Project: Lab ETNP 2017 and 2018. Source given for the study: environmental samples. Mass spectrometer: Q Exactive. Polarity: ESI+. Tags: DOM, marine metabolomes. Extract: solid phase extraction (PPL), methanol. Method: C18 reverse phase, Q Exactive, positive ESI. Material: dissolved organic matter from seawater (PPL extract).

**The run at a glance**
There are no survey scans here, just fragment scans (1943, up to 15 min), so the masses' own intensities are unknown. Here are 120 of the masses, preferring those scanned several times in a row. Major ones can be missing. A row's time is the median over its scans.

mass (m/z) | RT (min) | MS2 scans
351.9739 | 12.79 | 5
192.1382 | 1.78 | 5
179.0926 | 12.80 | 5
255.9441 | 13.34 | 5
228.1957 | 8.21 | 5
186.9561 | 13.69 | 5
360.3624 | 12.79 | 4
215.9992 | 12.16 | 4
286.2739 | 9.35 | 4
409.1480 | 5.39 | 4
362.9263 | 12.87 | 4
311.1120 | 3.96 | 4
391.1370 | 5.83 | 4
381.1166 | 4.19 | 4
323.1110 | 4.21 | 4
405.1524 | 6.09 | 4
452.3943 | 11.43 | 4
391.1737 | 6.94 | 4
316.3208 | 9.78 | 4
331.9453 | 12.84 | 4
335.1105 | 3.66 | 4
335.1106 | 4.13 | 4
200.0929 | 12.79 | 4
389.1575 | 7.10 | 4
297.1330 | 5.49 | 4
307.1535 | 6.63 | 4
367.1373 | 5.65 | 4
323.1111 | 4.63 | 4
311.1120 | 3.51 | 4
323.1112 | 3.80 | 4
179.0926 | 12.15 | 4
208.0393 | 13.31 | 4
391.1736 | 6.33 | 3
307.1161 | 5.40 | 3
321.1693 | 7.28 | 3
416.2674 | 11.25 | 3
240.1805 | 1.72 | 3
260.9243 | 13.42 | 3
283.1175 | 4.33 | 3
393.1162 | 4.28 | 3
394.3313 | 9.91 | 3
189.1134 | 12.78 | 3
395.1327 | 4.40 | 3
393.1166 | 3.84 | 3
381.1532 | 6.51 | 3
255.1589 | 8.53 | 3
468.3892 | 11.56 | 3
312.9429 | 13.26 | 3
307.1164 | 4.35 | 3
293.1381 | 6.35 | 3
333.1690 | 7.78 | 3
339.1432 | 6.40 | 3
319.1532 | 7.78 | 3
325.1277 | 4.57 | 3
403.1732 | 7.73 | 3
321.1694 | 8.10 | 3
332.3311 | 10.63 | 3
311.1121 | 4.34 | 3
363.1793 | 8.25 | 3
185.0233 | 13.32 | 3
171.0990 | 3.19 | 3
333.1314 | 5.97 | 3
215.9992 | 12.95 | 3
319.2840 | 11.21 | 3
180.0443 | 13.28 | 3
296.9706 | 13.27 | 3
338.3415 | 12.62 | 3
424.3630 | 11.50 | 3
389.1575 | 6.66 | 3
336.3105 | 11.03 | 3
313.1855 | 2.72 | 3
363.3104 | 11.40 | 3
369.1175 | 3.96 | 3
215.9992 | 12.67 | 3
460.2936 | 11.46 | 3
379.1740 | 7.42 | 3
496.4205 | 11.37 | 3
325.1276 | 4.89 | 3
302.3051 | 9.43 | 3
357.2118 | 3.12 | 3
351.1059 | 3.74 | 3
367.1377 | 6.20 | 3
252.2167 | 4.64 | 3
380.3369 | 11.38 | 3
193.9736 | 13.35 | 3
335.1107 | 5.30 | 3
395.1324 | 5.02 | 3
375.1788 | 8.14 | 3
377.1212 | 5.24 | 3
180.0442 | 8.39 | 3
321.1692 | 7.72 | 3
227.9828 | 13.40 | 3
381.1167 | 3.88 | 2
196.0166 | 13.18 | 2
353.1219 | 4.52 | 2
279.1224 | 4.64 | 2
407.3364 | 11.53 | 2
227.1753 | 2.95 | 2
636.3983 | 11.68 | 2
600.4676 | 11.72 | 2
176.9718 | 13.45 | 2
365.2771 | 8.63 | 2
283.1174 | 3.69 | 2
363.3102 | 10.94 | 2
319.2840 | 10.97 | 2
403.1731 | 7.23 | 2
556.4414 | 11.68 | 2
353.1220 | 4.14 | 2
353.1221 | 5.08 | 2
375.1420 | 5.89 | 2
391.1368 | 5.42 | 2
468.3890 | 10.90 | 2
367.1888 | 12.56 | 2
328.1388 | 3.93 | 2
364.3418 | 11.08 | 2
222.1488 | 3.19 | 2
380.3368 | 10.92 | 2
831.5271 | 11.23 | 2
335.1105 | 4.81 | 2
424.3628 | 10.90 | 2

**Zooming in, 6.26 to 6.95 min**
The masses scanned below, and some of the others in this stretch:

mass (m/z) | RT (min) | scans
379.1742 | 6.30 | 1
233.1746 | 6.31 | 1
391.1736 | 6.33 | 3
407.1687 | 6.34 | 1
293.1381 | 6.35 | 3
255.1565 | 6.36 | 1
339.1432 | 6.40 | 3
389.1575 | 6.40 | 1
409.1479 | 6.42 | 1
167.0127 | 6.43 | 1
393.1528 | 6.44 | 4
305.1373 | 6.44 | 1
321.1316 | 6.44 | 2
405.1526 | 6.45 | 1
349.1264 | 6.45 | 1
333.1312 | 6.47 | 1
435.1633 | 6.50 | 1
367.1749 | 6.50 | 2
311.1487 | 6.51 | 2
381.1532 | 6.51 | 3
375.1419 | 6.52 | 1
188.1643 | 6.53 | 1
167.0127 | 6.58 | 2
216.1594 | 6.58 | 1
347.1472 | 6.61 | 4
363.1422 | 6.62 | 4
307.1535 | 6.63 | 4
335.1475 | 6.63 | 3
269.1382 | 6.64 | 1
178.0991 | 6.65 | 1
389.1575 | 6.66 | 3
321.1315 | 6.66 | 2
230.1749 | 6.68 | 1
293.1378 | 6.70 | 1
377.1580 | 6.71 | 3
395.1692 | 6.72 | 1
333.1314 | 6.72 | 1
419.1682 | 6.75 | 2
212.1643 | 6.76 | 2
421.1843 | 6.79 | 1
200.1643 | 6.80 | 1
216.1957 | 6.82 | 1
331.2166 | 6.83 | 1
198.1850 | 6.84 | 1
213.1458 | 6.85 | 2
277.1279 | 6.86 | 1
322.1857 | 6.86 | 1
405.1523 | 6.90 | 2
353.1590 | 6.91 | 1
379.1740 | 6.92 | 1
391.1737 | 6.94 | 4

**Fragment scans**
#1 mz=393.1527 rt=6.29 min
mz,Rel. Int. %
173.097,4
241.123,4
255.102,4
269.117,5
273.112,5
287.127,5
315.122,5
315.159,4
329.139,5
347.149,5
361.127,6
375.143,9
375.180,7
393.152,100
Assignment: Best ion formula, uncertain: C20H25O8+. A better scan would help confirm this.
Peaks: 173.097 = C12H13O+; 241.123 = C16H17O2+; 255.102 = C16H15O3+; 269.117 = C17H17O3+; 273.112 = C16H17O4+; 287.127 = C17H19O4+; 315.122 = C18H19O5+ loss of C2H6O3; 315.159 = C19H23O4+ loss of CH2O4; 329.139 = C19H21O5+ loss of CH2O2 + H2O; 347.149 = C19H23O6+ loss of CH2O2; 375.143 = C20H23O7+ loss of H2O; 393.152 = precursor

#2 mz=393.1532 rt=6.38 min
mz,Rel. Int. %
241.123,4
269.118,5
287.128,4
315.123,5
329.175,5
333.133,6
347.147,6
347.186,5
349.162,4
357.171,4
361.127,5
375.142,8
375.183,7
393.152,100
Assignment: Ion C20H25O8+, likely [M+H]+ of C20H24O8; structure open. A better scan would help confirm this.
Peaks: 241.123 = C16H17O2+; 269.118 = C17H17O3+; 287.128 = C17H19O4+; 315.123 = C18H19O5+ loss of C2H6O3; 333.133 = C18H21O6+ loss of C2H4O2; 393.152 = precursor

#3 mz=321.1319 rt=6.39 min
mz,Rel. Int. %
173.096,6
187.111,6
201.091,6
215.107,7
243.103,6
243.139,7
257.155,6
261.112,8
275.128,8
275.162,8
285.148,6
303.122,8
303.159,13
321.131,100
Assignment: Precursor loses H2O to 303.122, CH2O2 to 275.128, C2H4O2 to 261.112.

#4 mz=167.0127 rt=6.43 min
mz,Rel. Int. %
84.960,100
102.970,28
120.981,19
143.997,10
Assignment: Reads as inorganic or metal-containing ion.

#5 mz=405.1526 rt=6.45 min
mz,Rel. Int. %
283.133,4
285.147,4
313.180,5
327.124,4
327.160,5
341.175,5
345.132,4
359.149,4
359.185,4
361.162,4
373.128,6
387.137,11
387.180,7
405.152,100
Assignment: Precursor loses CH4O to 373.128, CO2 to 361.162, C2H4O2 to 345.132.

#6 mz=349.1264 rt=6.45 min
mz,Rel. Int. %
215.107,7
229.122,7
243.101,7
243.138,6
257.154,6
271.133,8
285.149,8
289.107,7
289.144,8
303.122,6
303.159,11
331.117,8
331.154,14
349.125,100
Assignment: Best ion formula, uncertain: C16H22NaO7+. Another ion of the same compound would help confirm this.
Peaks: 215.107 = C14H15O2+; 229.122 = C15H17O2+; 243.101 = C15H15O3+; 289.107 = C16H17O5+; 349.125 = precursor

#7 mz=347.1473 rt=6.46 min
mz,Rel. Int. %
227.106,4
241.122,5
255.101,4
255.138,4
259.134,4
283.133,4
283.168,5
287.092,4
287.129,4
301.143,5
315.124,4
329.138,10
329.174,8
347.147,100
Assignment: Ion C19H23O6+, likely [M+H]+ of C19H22O6; structure open.
Peaks: 227.106 = C15H15O2+; 241.122 = C16H17O2+; 255.101 = C16H15O3+ loss of C3H8O3; 255.138 = C17H19O2+ loss of C2H4O4; 283.133 = C18H19O3+ loss of CH2O2 + H2O; 287.129 = C17H19O4+ loss of C2H4O2; 301.143 = C18H21O4+ loss of CH2O2; 329.138 = C19H21O5+ loss of H2O; 347.147 = precursor

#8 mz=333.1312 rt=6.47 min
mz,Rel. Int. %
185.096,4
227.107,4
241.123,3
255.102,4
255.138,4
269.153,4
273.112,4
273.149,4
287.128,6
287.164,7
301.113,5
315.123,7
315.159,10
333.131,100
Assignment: Unassigned.

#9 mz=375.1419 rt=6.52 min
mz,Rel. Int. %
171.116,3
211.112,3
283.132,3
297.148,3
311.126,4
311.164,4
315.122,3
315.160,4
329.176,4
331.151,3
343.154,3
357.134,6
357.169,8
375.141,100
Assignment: Precursor loses CH2O2 + H2O to 311.126. By mass alone: 171.116 C13H15+.

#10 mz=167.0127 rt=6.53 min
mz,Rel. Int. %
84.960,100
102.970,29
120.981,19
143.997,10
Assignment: Reads as inorganic or metal-containing ion.

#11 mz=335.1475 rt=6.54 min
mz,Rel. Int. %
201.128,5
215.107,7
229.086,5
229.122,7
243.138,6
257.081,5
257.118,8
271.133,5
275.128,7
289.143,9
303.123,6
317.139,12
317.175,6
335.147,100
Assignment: Precursor loses CH2O2 to 289.143.

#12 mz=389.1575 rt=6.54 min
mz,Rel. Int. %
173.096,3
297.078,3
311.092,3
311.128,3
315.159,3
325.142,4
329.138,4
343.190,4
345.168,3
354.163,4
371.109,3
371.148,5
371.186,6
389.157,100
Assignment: Best ion formula, uncertain: C19H26NaO7+. Another ion of the same compound would help confirm this.

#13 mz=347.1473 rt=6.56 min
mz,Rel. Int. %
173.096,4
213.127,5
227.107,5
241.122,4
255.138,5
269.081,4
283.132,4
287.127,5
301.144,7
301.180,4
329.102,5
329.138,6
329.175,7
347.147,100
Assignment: Best ion formula, uncertain: C19H23O6+. A better scan would help confirm this.
Peaks: 173.096 = C12H13O+; 213.127 = C15H17O+; 227.107 = C15H15O2+; 241.122 = C16H17O2+; 255.138 = C17H19O2+ loss of C2H4O4; 269.081 = C16H13O4+; 283.132 = C18H19O3+ loss of CH2O2 + H2O; 287.127 = C17H19O4+ loss of C2H4O2; 301.144 = C18H21O4+ loss of CH2O2; 329.138 = C19H21O5+ loss of H2O; 347.147 = precursor

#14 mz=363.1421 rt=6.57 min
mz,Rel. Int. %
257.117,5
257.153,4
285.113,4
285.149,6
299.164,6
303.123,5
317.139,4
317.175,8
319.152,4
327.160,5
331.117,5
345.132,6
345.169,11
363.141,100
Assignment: Precursor loses H2O to 345.132, CH4O to 331.117, CO2 to 319.152.

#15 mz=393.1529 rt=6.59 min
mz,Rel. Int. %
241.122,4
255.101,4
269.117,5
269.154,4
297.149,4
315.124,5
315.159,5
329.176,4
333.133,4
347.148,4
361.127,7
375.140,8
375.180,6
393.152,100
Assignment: Ion C20H25O8+, likely [M+H]+ of C20H24O8; structure open. A better scan would help confirm this.
Possible structures for C20H24O8 [M+H]+ (probability): 0.06 COC(=O)C(C)C1OC(=O)C=C2C1C(O)C1OC(=O)C3(C)CC4OC4C2(C)C13 (in silico); 0.06 COC(=O)C(C)c1oc(=O)cc2c1CC1OC(=O)C3(C)C(O)C(C)OC2(C)C13; 0.03 CC1C(=O)OC2CC34C5CC(C(C)(C)C)C36C(OC(=O)C6O)OC4(C(=O)O5)C21; 0.85 something else
Peaks: 241.122 = C16H17O2+; 255.101 = C16H15O3+; 269.117 = C17H17O3+; 269.154 = C18H21O2+; 297.149 = C19H21O3+ loss of CH4O5; 315.124 = C18H19O5+ loss of C2H6O3; 315.159 = C19H23O4+ loss of CH2O4; 333.133 = C18H21O6+ loss of C2H4O2; 347.148 = C19H23O6+ loss of CH2O2; 393.152 = precursor

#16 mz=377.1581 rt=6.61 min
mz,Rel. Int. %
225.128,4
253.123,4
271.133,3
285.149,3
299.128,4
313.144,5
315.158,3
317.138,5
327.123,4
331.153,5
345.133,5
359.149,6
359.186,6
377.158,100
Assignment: Best ion formula, uncertain: C20H25O7+. A better scan would help confirm this.
Peaks: 225.128 = C16H17O+; 253.123 = C17H17O2+; 271.133 = C17H19O3+; 285.149 = C18H21O3+ loss of C2H4O4; 299.128 = C18H19O4+ loss of C2H6O3; 313.144 = C19H21O4+ loss of CH2O2 + H2O; 315.158 = C19H23O4+ loss of CH2O3; 317.138 = C18H21O5+ loss of C2H4O2; 327.123 = C19H19O5+; 331.153 = C19H23O5+ loss of CH2O2; 345.133 = C19H21O6+ loss of CH4O; 359.149 = C20H23O6+ loss of H2O; 377.158 = precursor

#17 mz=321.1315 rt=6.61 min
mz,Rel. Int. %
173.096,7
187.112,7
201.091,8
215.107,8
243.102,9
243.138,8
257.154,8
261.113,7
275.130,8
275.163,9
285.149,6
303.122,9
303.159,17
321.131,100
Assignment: Unknown.

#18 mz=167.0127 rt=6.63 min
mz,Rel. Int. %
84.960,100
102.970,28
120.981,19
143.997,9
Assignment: Reads as inorganic or metal-containing ion.

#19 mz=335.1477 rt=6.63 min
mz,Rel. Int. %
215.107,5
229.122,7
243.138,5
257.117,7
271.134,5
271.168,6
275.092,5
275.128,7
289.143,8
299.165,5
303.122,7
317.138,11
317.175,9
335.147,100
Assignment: Precursor loses H2O to 317.138, CH4O to 303.122, CH2O2 to 289.143, C2H4O2 to 275.128.

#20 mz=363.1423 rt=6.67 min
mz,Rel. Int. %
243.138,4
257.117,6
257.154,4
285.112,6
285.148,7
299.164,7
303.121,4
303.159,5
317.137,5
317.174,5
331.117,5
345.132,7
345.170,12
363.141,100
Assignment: Precursor loses H2O to 345.132, CH4O to 331.117, CH2O2 to 317.137, C2H4O2 to 303.121.

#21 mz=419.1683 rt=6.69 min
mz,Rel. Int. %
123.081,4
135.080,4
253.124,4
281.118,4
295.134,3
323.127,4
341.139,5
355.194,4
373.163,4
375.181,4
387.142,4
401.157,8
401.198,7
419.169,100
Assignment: Best ion formula, uncertain: C22H27O8+. A better scan would help confirm this.
Peaks: 123.081 = C8H11O+; 135.080 = C9H11O+; 281.118 = C18H17O3+; 323.127 = C20H19O4+; 341.139 = C20H21O5+ loss of C2H6O3; 375.181 = C21H27O6+ loss of CO2; 419.169 = precursor

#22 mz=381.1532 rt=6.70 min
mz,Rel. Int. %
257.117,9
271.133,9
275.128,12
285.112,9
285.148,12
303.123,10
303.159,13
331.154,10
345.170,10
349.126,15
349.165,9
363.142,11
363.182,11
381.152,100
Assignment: Reads as metal adduct ion.

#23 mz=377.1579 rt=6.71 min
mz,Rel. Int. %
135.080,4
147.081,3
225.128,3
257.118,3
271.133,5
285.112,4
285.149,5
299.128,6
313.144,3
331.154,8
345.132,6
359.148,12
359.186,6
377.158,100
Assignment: Best ion formula, uncertain: C20H25O7+. A better scan would help confirm this.
Peaks: 135.080 = C9H11O+; 147.081 = C10H11O+; 225.128 = C16H17O+; 257.118 = C16H17O3+; 271.133 = C17H19O3+; 285.112 = C17H17O4+ loss of C3H8O3; 285.149 = C18H21O3+ loss of C2H4O4; 299.128 = C18H19O4+ loss of C2H6O3; 313.144 = C19H21O4+ loss of CH2O2 + H2O; 331.154 = C19H23O5+ loss of CH2O2; 359.148 = C20H23O6+ loss of H2O; 377.158 = precursor

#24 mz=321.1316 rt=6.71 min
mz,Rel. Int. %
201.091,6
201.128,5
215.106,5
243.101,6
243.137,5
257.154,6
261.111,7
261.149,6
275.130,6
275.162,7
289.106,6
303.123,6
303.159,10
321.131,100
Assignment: Precursor loses CH4O to 289.106, C2H4O2 to 261.111.

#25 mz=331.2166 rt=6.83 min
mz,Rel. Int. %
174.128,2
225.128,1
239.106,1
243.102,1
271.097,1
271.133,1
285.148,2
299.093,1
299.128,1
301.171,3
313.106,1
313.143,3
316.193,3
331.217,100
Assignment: Ion C23H27N2+, likely [M+H]+ of C23H26N2; structure open.

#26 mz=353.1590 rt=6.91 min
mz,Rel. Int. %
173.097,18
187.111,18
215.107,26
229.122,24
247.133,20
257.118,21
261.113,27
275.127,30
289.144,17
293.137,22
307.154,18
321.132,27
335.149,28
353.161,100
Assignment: Ion C18H25O7+, likely [M+H]+ of C18H24O7; structure open.
Peaks: 173.097 = C12H13O+; 187.111 = C13H15O+; 215.107 = C14H15O2+; 229.122 = C15H17O2+; 247.133 = C15H19O3+; 257.118 = C16H17O3+; 261.113 = C15H17O4+ loss of C3H8O3; 275.127 = C16H19O4+ loss of C2H6O3; 289.144 = C17H21O4+ loss of CH2O2 + H2O; 307.154 = C17H23O5+ loss of CH2O2; 335.149 = C18H23O6+ loss of H2O; 353.161 = precursor

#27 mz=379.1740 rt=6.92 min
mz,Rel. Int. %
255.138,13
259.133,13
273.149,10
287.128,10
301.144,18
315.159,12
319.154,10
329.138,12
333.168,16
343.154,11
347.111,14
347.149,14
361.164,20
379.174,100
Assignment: Ion C20H27O7+, likely [M+H]+ of C20H26O7; structure open.
Peaks: 255.138 = C17H19O2+; 259.133 = C16H19O3+; 273.149 = C17H21O3+; 287.128 = C17H19O4+ loss of C3H8O3; 301.144 = C18H21O4+ loss of C2H6O3; 315.159 = C19H23O4+ loss of CH2O2 + H2O; 319.154 = C18H23O5+ loss of C2H4O2; 329.138 = C19H21O5+; 343.154 = C20H23O5+ loss of 2 H2O; 347.149 = C19H23O6+ loss of CH4O; 361.164 = C20H25O6+ loss of H2O; 379.174 = precursor

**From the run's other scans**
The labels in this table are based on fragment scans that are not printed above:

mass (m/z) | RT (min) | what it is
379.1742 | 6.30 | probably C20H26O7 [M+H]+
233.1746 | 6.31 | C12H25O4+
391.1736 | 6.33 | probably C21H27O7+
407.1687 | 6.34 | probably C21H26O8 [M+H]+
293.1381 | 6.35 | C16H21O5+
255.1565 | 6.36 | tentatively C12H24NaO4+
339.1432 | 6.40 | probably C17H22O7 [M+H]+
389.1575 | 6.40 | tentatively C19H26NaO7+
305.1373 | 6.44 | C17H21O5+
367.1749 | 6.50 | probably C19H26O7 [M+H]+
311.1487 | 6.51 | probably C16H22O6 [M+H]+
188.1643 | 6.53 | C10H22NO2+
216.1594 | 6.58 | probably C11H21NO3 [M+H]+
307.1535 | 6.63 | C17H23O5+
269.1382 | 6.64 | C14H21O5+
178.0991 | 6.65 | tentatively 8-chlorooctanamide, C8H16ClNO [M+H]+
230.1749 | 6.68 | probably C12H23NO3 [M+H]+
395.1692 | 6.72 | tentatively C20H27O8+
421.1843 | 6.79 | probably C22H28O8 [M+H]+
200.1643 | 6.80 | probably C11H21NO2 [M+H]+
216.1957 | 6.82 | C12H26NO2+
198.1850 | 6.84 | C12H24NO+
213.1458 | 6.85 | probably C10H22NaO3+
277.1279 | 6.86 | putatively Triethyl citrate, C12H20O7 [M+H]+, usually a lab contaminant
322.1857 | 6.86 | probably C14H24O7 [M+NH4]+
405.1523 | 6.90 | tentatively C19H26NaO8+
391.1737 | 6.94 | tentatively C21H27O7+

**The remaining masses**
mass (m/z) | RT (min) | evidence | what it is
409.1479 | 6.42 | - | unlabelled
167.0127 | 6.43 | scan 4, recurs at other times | probably an inorganic or metal-containing ion (perhaps background, or a peak's tail)
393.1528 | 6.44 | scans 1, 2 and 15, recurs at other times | probably C20H24O8 [M+H]+ (perhaps background, or a peak's tail)
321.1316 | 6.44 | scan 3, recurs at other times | unlabelled (perhaps background, or a peak's tail)
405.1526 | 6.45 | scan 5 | unlabelled
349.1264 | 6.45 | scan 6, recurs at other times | tentatively C16H22NaO7+ (perhaps background, or a peak's tail)
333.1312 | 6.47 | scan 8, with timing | probably [M+Na]+ of the molecule that gives 311.1487 (C16H22O6)
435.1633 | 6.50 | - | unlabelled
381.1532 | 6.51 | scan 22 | probably a metal adduct ion
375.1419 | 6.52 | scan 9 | unlabelled
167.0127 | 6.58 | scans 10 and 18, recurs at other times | probably an inorganic or metal-containing ion (perhaps background, or a peak's tail)
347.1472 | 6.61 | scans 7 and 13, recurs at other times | probably C19H22O6 [M+H]+ (perhaps background, or a peak's tail)
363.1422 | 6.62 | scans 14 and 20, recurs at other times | unlabelled (perhaps background, or a peak's tail)
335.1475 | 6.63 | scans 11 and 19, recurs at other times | unlabelled (perhaps background, or a peak's tail)
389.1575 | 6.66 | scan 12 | tentatively C19H26NaO7+
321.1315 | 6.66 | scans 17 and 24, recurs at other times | unlabelled (perhaps background, or a peak's tail)
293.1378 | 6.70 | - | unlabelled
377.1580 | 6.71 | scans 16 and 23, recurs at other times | tentatively C20H25O7+ (perhaps background, or a peak's tail)
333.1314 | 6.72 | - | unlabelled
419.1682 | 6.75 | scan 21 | tentatively C22H27O8+
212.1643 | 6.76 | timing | probably [M+H-H2O]+ of the molecule that gives 230.1749 (C12H23NO3)
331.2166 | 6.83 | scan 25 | probably C23H26N2 [M+H]+
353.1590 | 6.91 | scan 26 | probably C18H24O7 [M+H]+
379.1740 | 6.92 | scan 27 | probably C20H26O7 [M+H]+

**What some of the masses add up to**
- At 6.51 min, 2 masses probably come from one molecule, C16H22O6: 311.1487 [M+H]+ and 333.1312 [M+Na]+.
- At 6.68 min, 2 masses probably come from one molecule, C12H23NO3: 230.1749 [M+H]+ and 212.1643 [M+H-H2O]+.